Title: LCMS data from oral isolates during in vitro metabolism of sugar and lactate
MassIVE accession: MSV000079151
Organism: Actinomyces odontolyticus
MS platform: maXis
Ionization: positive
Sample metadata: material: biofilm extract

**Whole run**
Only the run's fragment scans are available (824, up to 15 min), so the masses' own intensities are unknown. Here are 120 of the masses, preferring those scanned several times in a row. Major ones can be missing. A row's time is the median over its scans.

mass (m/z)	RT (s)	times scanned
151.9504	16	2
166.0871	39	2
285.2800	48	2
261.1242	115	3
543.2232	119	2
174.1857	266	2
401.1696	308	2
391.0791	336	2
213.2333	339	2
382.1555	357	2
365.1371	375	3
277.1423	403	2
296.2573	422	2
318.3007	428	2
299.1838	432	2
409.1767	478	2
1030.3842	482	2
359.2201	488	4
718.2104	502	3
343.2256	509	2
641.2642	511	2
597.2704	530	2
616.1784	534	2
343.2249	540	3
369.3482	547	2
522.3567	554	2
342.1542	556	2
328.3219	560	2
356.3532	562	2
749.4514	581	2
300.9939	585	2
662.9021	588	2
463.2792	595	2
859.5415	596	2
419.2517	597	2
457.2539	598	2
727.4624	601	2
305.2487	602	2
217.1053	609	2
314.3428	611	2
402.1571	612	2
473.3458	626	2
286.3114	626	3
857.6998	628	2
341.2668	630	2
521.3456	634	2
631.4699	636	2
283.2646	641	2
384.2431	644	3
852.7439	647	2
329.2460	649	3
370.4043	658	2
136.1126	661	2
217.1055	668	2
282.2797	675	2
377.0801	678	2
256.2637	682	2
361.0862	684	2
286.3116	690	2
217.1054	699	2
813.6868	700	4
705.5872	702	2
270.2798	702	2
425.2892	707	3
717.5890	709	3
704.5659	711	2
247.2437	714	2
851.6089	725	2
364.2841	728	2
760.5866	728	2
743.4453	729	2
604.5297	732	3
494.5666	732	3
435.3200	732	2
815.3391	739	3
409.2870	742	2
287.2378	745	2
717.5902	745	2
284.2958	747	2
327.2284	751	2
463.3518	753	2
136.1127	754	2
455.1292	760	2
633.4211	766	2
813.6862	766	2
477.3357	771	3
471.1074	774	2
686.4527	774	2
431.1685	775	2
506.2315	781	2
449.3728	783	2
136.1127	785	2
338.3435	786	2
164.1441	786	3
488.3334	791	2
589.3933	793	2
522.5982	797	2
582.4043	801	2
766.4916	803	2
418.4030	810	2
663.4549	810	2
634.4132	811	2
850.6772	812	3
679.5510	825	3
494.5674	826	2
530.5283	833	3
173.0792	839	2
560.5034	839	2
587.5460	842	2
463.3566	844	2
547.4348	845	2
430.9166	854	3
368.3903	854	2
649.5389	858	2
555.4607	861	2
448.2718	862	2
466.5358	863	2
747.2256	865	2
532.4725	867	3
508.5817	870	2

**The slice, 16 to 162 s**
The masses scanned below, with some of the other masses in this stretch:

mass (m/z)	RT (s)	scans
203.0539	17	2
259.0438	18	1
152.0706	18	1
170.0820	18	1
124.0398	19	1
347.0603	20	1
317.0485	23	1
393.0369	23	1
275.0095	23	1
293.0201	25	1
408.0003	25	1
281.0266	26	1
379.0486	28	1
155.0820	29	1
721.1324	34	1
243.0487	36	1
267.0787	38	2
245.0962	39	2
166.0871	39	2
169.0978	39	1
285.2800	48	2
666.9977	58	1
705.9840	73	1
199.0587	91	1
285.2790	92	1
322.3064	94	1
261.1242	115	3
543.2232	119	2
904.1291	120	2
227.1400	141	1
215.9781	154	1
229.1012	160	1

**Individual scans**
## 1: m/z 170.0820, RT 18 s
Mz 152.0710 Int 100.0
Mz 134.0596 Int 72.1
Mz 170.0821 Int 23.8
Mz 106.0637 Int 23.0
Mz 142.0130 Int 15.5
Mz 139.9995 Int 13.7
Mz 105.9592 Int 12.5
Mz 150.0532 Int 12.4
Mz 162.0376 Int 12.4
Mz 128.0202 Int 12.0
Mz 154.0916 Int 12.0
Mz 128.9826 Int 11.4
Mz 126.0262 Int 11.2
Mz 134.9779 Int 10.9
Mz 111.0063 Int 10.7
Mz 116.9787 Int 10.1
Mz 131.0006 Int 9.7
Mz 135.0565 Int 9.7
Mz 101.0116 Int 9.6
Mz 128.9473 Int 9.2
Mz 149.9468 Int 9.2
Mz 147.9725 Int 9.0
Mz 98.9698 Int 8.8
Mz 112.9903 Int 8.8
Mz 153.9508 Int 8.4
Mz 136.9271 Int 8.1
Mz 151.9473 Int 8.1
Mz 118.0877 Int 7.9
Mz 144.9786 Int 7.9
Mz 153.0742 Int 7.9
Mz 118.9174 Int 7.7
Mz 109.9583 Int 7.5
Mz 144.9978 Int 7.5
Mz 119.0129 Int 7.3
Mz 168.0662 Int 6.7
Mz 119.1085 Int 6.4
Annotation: Ion C8H12NO3+, likely [M+H]+ of C8H11NO3; structure open.
Candidates for C8H11NO3 [M+H]+, with the chance of each: pyridoxine, Cc1ncc(CO)c(CO)c1O (32%); 3-hydroxy-5-(1-hydroxyethyl)-2-methyl-1H-pyridin-4-one, Cc1[nH]cc(C(C)O)c(=O)c1O (4%); 1-(2-hydroxyethyl)-2H-pyridine-5-carboxylic acid, O=C(O)C1=CN(CCO)CC=C1 (3%); not listed (61%)
Peak assignments: 170.0821 C8H12NO3+ (precursor); 152.0710 C8H10NO2+ (loss of H2O); 134.0596 C8H8NO+ (loss of 2 H2O); 111.0063 C5H3O3+ (loss of C3H9N); 106.0637 C7H8N+ (loss of CH2O2 + H2O)

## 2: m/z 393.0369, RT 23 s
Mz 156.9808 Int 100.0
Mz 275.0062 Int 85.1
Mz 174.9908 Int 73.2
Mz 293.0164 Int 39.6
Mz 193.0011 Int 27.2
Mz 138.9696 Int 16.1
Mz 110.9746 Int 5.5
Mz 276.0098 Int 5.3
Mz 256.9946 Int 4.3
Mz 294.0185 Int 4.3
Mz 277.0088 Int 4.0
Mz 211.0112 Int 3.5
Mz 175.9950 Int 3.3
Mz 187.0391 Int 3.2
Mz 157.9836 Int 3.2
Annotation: Unknown.

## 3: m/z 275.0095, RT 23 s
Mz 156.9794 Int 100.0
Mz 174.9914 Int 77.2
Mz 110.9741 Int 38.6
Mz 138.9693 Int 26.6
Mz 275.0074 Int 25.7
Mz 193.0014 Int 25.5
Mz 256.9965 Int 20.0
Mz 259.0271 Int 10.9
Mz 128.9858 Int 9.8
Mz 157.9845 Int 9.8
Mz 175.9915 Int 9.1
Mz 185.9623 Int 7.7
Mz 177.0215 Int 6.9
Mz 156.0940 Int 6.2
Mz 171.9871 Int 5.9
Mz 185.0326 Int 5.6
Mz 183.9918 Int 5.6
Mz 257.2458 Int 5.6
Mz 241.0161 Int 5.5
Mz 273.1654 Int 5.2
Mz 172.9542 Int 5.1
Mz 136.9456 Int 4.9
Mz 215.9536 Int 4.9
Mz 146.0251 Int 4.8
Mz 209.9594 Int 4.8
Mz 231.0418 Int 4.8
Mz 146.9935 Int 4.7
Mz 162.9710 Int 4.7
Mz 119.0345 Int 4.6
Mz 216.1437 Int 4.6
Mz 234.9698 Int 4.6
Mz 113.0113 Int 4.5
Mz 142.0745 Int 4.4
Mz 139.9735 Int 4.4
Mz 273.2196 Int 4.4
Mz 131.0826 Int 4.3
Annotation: Reads as metal adduct ion.

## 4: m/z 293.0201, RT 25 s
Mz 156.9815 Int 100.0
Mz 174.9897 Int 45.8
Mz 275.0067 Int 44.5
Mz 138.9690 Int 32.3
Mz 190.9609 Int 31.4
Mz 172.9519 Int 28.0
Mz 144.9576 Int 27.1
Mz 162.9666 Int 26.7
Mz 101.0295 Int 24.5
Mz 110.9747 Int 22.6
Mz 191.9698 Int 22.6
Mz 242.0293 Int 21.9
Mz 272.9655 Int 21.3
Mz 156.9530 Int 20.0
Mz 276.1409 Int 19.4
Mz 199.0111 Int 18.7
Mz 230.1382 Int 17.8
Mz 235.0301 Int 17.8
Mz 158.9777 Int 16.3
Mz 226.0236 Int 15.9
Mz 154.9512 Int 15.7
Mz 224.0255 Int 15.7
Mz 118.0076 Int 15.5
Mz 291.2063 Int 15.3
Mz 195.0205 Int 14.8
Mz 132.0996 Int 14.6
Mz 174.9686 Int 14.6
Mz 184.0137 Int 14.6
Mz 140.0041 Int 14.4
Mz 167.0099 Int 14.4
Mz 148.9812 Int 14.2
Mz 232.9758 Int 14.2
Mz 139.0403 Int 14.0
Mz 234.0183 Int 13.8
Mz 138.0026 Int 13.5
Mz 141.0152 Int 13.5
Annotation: Neutral losses: H2O to 275.0067. Formula candidates: C7H9N4O7S+, score 0.17.

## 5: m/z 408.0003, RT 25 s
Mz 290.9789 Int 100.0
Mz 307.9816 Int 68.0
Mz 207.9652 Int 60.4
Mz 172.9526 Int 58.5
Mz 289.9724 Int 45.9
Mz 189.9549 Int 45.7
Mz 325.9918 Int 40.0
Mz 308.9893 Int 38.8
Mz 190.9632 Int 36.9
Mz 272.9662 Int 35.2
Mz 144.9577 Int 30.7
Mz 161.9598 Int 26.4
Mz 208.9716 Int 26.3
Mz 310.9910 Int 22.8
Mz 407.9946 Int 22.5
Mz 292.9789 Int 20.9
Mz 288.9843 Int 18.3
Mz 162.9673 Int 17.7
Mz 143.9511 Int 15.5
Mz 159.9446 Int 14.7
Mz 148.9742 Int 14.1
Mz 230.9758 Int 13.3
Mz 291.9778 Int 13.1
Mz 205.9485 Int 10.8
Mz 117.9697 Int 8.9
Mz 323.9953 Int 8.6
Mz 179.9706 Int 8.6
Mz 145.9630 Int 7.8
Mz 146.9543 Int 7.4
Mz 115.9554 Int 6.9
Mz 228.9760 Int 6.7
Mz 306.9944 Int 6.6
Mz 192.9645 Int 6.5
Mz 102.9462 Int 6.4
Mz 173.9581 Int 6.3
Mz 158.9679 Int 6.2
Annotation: Reads as inorganic or metal-containing ion.

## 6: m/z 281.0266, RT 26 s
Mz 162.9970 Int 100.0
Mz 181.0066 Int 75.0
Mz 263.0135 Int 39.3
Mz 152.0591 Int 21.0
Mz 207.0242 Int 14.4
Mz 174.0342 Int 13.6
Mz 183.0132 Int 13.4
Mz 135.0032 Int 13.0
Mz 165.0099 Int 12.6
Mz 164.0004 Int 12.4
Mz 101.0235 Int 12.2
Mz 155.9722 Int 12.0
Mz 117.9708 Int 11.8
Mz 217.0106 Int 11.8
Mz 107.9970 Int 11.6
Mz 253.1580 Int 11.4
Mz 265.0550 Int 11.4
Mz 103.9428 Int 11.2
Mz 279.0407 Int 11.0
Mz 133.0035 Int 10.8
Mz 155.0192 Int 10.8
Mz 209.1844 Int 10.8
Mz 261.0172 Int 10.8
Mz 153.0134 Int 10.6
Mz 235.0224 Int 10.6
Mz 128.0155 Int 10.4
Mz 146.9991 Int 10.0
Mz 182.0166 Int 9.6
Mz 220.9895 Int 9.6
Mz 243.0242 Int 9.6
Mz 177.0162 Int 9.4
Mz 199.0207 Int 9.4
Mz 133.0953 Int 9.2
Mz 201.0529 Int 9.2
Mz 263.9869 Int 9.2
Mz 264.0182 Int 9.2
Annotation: Neutral losses: H2O to 263.0135, HF to 261.0172, CH2O2 + H2O to 217.0106, C2H2O3 to 207.0242. Formula candidates: C8H13N2O5S2+, score 0.47.

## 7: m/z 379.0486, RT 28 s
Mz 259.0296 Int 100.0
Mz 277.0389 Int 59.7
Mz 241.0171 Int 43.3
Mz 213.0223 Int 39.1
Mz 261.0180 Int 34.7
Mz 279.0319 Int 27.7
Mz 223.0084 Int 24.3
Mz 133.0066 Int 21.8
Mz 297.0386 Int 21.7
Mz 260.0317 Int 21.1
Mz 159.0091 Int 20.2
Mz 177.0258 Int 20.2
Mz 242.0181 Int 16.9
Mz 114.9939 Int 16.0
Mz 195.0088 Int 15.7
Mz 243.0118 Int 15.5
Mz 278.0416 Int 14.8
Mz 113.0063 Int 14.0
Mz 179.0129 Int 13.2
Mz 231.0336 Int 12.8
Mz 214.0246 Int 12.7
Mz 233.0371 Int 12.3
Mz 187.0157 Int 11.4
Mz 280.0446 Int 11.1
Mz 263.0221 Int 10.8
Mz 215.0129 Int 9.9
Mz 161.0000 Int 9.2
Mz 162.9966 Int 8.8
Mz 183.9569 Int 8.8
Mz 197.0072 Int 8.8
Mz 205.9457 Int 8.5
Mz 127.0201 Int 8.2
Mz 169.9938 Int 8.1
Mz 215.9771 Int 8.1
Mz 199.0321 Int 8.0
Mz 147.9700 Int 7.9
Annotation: Formula candidates: C9H19N2O10S2+, score 0.13.

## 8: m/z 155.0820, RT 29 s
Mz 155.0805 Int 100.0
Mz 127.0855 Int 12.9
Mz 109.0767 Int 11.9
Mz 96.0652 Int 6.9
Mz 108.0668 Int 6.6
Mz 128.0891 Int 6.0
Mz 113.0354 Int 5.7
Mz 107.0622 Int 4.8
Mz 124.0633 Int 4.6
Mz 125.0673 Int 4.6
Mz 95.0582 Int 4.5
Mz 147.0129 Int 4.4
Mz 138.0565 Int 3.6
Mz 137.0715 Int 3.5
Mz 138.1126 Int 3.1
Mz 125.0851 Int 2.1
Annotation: Ion C7H11N2O2+, likely [M+H]+ of C7H10N2O2; structure open.
Peak assignments: 155.0805 C7H11N2O2+ (precursor); 138.0565 C7H8NO2+ (loss of NH3); 137.0715 C7H9N2O+ (loss of H2O); 127.0855 C6H11N2O+ (loss of CO); 113.0354 C4H5N2O2+ (loss of C3H6); 109.0767 C6H9N2+ (loss of CH2O2)

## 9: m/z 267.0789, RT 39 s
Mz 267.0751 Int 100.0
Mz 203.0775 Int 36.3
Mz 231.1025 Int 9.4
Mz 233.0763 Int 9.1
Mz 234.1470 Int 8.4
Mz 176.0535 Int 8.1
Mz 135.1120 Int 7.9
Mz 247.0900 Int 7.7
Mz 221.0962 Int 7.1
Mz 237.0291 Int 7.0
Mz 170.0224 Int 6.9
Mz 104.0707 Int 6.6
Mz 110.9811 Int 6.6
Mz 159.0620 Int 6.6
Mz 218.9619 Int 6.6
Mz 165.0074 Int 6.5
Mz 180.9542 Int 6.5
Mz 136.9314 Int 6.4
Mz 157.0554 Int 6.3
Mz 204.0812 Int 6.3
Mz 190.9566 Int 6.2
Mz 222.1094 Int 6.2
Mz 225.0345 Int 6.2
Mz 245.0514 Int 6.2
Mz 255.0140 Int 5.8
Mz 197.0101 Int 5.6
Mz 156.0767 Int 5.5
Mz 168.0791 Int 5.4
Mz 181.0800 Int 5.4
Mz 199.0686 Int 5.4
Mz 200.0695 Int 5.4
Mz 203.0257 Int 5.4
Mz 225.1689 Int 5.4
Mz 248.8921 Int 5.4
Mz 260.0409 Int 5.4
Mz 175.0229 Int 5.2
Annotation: Tentative composition C10H16N2NaO3S+. A better scan would help confirm this.
Candidates for C10H16N2O3S [M+Na]+, with the chance of each: Cyclo(L-Pro-OMet), C[S+]([O-])CCC1NC(=O)C2CCCN2C1=O (26%); not listed (74%)
Peak assignments: 267.0751 C10H16N2NaO3S+ (precursor); 237.0291 C8H10N2NaO3S+ (loss of C2H6); 203.0775 C9H12N2NaO2+ (loss of CH4OS); 181.0800 C9H13N2S+ (loss of CH3NaO3); 176.0535 C10H10NS+; 165.0074 C5H6N2NaOS+; 156.0767 C9H11NNa+; 104.0707 C4H10NO2+

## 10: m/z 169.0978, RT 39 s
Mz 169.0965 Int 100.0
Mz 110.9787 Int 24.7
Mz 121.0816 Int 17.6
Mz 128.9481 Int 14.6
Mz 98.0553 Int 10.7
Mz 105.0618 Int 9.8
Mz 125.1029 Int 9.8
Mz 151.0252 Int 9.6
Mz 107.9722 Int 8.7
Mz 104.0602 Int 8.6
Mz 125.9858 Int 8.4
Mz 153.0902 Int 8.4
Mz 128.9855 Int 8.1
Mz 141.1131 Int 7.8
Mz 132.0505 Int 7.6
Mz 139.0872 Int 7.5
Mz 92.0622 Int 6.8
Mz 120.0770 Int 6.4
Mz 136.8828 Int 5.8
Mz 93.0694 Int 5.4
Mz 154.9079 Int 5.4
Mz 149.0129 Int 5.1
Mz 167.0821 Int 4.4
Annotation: Tentative composition C8H13N2O2+. A better scan would help confirm this.

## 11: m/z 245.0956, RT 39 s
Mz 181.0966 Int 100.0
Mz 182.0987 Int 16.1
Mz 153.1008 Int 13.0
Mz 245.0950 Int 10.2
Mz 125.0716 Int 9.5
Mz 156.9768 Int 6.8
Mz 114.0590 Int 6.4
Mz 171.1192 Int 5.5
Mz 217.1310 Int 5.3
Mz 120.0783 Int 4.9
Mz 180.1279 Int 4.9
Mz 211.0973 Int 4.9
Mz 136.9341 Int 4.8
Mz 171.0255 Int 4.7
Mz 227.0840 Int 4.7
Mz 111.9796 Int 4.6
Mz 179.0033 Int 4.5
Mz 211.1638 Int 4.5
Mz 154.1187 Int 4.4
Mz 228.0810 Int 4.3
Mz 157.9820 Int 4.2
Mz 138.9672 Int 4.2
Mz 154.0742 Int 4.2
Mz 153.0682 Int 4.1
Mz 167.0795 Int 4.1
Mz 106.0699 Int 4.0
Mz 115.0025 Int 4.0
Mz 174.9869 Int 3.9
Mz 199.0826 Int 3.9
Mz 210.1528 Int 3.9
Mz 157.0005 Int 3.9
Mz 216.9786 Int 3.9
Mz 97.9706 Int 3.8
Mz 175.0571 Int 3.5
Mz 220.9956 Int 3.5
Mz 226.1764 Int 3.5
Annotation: Ion C10H17N2O3S+, likely [M+H]+ of C10H16N2O3S; structure open. A better scan would help confirm this.
Candidates for C10H16N2O3S [M+H]+, with the chance of each: Cyclo(L-Pro-OMet), C[S+]([O-])CCC1NC(=O)C2CCCN2C1=O (15%); not listed (85%)
Peak assignments: 245.0950 C10H17N2O3S+ (precursor); 227.0840 C10H15N2O2S+ (loss of H2O); 181.0966 C9H13N2O2+ (loss of CH4OS); 167.0795 C8H11N2O2+ (loss of C2H6OS); 153.1008 C8H13N2O+ (loss of C2H4O2S); 153.0682 C4H13N2O2S+ (loss of C6H4O); 125.0716 C6H9N2O+; 106.0699 C4H12NS+

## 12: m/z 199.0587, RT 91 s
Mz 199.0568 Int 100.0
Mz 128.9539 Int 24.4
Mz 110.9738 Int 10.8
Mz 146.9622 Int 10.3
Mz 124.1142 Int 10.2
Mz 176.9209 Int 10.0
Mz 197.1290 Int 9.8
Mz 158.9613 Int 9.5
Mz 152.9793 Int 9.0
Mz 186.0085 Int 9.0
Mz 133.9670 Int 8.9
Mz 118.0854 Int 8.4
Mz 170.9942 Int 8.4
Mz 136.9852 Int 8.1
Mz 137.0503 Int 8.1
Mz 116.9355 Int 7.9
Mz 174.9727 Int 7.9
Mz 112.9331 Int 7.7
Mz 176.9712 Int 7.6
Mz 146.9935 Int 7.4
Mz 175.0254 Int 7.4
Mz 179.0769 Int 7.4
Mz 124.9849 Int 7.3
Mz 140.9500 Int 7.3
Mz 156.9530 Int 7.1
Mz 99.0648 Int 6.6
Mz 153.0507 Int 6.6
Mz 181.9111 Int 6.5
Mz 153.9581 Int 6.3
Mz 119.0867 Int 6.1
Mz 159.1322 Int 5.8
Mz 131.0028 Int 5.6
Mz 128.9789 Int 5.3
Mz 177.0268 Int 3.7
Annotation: Neutral losses: CH2O2 to 153.0507.

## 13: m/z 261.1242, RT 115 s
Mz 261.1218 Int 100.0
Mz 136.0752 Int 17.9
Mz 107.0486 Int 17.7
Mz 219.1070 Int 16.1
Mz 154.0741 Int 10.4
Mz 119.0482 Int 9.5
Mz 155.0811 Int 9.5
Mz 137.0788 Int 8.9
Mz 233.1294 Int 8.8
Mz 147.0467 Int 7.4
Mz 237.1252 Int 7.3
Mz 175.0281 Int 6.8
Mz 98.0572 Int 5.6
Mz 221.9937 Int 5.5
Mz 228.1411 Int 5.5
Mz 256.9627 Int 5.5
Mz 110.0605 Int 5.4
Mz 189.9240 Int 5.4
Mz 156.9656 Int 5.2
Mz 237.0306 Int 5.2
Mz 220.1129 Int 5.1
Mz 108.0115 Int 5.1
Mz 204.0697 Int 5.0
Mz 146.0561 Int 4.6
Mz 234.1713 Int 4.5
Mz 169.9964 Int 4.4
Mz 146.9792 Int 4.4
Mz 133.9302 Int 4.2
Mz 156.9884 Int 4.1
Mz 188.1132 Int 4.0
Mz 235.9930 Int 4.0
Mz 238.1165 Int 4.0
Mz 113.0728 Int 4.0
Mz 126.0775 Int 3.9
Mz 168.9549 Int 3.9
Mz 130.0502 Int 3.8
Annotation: Tentatively cyclo(tyrosyl-prolyl), O=C1NC(Cc2ccc(O)cc2)C(=O)N2CCCC12 or a related isomer (C14H16N2O3, [M+H]+).

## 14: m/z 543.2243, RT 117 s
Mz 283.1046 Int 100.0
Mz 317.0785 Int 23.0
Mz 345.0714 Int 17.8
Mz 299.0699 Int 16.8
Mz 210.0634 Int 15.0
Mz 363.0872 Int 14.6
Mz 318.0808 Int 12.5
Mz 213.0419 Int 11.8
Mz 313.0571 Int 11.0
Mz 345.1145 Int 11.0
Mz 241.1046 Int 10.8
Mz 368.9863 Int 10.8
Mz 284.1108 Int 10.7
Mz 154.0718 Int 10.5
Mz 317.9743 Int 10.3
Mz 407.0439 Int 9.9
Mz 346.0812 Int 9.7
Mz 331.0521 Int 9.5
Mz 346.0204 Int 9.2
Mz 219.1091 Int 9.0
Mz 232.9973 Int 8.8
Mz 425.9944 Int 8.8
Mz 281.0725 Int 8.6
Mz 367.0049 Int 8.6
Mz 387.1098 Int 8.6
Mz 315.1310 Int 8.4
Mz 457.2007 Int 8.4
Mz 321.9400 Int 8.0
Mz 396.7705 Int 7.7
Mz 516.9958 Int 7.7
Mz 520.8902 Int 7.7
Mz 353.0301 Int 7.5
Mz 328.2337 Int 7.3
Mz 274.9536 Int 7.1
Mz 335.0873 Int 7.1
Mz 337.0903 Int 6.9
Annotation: Elutes with scan 13, and together they fit one molecule, C14H16N2O3, as [M+H]+ there and [2M+Na]+ here. So this ion is probably C28H32N4NaO6+.
Peak assignments: 154.0718 C4H12NO5+

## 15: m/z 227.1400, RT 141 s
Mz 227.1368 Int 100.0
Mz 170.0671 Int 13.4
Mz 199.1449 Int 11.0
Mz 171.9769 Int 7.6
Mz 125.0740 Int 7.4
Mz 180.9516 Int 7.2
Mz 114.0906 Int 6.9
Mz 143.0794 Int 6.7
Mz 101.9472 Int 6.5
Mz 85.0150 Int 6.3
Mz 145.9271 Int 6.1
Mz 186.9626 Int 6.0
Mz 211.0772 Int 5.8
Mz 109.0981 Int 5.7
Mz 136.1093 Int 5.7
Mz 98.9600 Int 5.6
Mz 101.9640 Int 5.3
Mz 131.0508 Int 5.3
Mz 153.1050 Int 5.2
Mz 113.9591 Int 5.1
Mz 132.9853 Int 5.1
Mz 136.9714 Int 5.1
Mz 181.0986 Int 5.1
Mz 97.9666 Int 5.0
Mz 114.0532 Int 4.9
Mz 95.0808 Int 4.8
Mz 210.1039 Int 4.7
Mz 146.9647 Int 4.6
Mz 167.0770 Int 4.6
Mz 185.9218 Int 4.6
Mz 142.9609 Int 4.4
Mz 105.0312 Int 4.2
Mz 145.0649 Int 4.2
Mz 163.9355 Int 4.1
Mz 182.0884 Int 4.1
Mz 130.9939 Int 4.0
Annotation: The ion is C11H19N2O3+. A better scan would help confirm this.

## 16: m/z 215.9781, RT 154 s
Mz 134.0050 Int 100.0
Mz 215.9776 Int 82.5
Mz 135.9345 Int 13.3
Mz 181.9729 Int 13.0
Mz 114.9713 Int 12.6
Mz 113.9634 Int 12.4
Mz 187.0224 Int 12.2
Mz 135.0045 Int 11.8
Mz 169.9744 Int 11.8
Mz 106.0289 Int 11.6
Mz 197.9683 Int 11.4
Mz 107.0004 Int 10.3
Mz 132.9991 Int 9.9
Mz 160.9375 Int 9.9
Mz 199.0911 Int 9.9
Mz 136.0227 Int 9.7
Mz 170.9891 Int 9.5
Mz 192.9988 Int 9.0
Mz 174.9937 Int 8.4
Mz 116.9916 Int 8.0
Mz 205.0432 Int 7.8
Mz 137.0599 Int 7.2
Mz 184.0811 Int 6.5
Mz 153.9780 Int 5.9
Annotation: Likely 2-Benzothiazolesulfonic acid, O=S(=O)(O)c1nc2ccccc2s1 (C7H5NO3S2, [M+H]+).
Candidates for C7H5NO3S2 [M+H]+, with the chance of each: 2-Benzothiazolesulfonic acid, O=S(=O)(O)c1nc2ccccc2s1 (76%); not listed (24%)
Peak assignments: 215.9776 C7H6NO3S2+ (precursor); 197.9683 C7H4NO2S2+ (loss of H2O); 169.9744 C6H4NOS2+ (loss of CH2O2); 160.9375 C4HO3S2+ (loss of C3H5N); 153.9780 C6H4NS2+ (loss of CH2O3); 136.0227 C7H6NS+ (*c1nc2ccccc2s1); 134.0050 C7H4NS+ (*c1nc2ccccc2s1); 113.9634 C3NO2S+; 106.0289 C6H4NO+

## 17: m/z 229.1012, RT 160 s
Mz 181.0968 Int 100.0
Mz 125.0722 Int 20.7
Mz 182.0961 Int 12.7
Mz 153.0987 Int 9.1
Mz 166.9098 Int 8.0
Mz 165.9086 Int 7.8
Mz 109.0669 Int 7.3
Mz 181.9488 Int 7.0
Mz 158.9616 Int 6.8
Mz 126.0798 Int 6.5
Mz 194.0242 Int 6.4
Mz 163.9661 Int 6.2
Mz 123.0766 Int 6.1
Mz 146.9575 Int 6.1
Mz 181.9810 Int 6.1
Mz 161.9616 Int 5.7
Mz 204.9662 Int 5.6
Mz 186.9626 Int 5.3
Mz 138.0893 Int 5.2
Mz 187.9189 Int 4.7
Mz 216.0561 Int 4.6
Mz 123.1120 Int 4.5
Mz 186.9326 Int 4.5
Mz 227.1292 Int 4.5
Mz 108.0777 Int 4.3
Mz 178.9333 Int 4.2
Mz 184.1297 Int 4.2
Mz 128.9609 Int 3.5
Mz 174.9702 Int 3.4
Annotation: Tentative composition C10H17N2O2S+.
Candidates for C10H16N2O2S [M+H]+, with the chance of each: cyclo(methionylpropyl), CSCCC1NC(=O)C2CCCN2C1=O (38%); not listed (62%)
Peak assignments: 181.0968 C9H13N2O2+ (loss of CH4S); 138.0893 C8H12NO+ (loss of C2H5NOS); 125.0722 C6H9N2O+

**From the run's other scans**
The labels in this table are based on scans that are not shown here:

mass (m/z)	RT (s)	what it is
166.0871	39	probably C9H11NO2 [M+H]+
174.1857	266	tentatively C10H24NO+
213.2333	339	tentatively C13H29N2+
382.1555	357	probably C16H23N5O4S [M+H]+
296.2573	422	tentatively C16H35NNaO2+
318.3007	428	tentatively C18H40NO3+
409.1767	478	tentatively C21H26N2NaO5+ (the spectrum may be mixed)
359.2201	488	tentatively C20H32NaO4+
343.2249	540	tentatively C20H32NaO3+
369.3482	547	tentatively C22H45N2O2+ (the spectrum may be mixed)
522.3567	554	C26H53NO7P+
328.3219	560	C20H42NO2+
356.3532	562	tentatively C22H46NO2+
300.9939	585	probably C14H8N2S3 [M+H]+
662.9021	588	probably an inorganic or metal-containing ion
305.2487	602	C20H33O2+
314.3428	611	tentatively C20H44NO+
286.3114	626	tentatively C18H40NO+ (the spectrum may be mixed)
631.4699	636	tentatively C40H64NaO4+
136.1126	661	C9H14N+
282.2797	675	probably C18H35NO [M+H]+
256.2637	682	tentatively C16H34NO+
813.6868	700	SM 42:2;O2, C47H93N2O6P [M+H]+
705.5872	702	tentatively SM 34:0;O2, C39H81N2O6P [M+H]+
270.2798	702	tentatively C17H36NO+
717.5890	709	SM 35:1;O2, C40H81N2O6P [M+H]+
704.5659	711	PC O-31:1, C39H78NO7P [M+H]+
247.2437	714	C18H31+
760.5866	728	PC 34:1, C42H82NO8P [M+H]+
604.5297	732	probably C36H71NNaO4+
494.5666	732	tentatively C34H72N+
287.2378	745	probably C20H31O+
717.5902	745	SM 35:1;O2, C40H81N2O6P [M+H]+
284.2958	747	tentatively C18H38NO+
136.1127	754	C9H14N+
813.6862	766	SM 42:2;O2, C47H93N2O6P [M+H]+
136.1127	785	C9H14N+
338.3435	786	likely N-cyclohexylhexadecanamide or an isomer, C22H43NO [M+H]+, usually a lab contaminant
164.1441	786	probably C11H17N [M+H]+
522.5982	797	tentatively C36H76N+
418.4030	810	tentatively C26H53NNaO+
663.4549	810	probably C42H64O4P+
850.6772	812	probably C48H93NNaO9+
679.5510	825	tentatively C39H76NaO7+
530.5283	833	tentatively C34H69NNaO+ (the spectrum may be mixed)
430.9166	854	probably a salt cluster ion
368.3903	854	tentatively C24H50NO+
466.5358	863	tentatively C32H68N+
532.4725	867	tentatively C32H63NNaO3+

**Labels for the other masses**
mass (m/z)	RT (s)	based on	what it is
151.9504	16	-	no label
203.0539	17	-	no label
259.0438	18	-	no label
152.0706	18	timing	probably [M+H-H2O]+ of the molecule that gives 170.0820 (C8H11NO3)
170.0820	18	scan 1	probably C8H11NO3 [M+H]+
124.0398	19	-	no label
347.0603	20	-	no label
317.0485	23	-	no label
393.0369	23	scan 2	no label
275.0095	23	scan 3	probably a metal adduct ion
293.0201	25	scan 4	no label
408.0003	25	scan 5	probably an inorganic or metal-containing ion
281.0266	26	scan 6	no label
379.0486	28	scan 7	no label
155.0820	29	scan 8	probably C7H10N2O2 [M+H]+
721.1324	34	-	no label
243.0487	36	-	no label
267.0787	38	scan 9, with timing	probably [M+Na]+ of the molecule that gives 245.0962 (C10H16N2O3S)
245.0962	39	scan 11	probably C10H16N2O3S [M+H]+
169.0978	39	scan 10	tentatively C8H13N2O2+
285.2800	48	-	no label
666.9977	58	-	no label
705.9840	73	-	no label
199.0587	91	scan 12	no label
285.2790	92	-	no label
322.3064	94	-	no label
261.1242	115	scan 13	tentatively cyclo(tyrosyl-prolyl) or an isomer, C14H16N2O3 [M+H]+
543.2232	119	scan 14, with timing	probably [2M+Na]+ of the molecule that gives 261.1242 (tentatively cyclo(tyrosyl-prolyl) or an isomer)
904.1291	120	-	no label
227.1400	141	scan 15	probably C11H19N2O3+
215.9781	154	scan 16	likely 2-Benzothiazolesulfonic acid, C7H5NO3S2 [M+H]+, usually a lab contaminant
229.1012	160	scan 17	tentatively C10H17N2O2S+
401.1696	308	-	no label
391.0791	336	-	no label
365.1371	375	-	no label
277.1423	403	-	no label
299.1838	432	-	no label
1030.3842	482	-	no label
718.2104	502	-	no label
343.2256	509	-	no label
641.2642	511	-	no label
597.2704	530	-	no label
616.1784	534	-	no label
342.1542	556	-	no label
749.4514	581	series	probably a PEG-type polymer or detergent, in a series with steps of C2H4O
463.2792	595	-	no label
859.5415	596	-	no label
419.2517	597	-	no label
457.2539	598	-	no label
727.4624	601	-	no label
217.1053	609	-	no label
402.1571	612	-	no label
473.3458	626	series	probably a PEG-type polymer or detergent, in a series with steps of C2H4O
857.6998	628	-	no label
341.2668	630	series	probably a PEG-type polymer or detergent, in a series with steps of C2H4O
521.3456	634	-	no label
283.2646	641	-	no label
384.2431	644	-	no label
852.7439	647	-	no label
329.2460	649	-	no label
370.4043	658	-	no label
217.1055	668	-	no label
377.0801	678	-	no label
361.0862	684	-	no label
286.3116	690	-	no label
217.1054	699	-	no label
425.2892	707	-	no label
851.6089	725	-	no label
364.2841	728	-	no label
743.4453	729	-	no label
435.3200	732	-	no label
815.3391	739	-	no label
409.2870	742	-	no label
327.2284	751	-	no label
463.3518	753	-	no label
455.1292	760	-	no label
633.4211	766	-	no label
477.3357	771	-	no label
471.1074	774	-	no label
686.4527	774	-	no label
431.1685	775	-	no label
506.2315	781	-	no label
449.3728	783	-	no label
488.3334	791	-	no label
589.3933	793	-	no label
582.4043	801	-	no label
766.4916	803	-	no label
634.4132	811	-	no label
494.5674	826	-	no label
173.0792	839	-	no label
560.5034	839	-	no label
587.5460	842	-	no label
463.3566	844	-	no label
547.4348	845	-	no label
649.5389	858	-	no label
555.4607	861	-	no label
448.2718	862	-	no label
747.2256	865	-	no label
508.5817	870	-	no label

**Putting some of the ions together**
- At 18 s, 2 masses probably come from one molecule, C8H11NO3: 170.0820 [M+H]+ and 152.0706 [M+H-H2O]+.
- At 39 s, 2 masses probably come from one molecule, C10H16N2O3S: 245.0962 [M+H]+ and 267.0787 [M+Na]+.
- At 115 s, 2 masses probably come from one molecule, tentatively cyclo(tyrosyl-prolyl) or an isomer (C14H16N2O3): 261.1242 [M+H]+ and 543.2232 [2M+Na]+.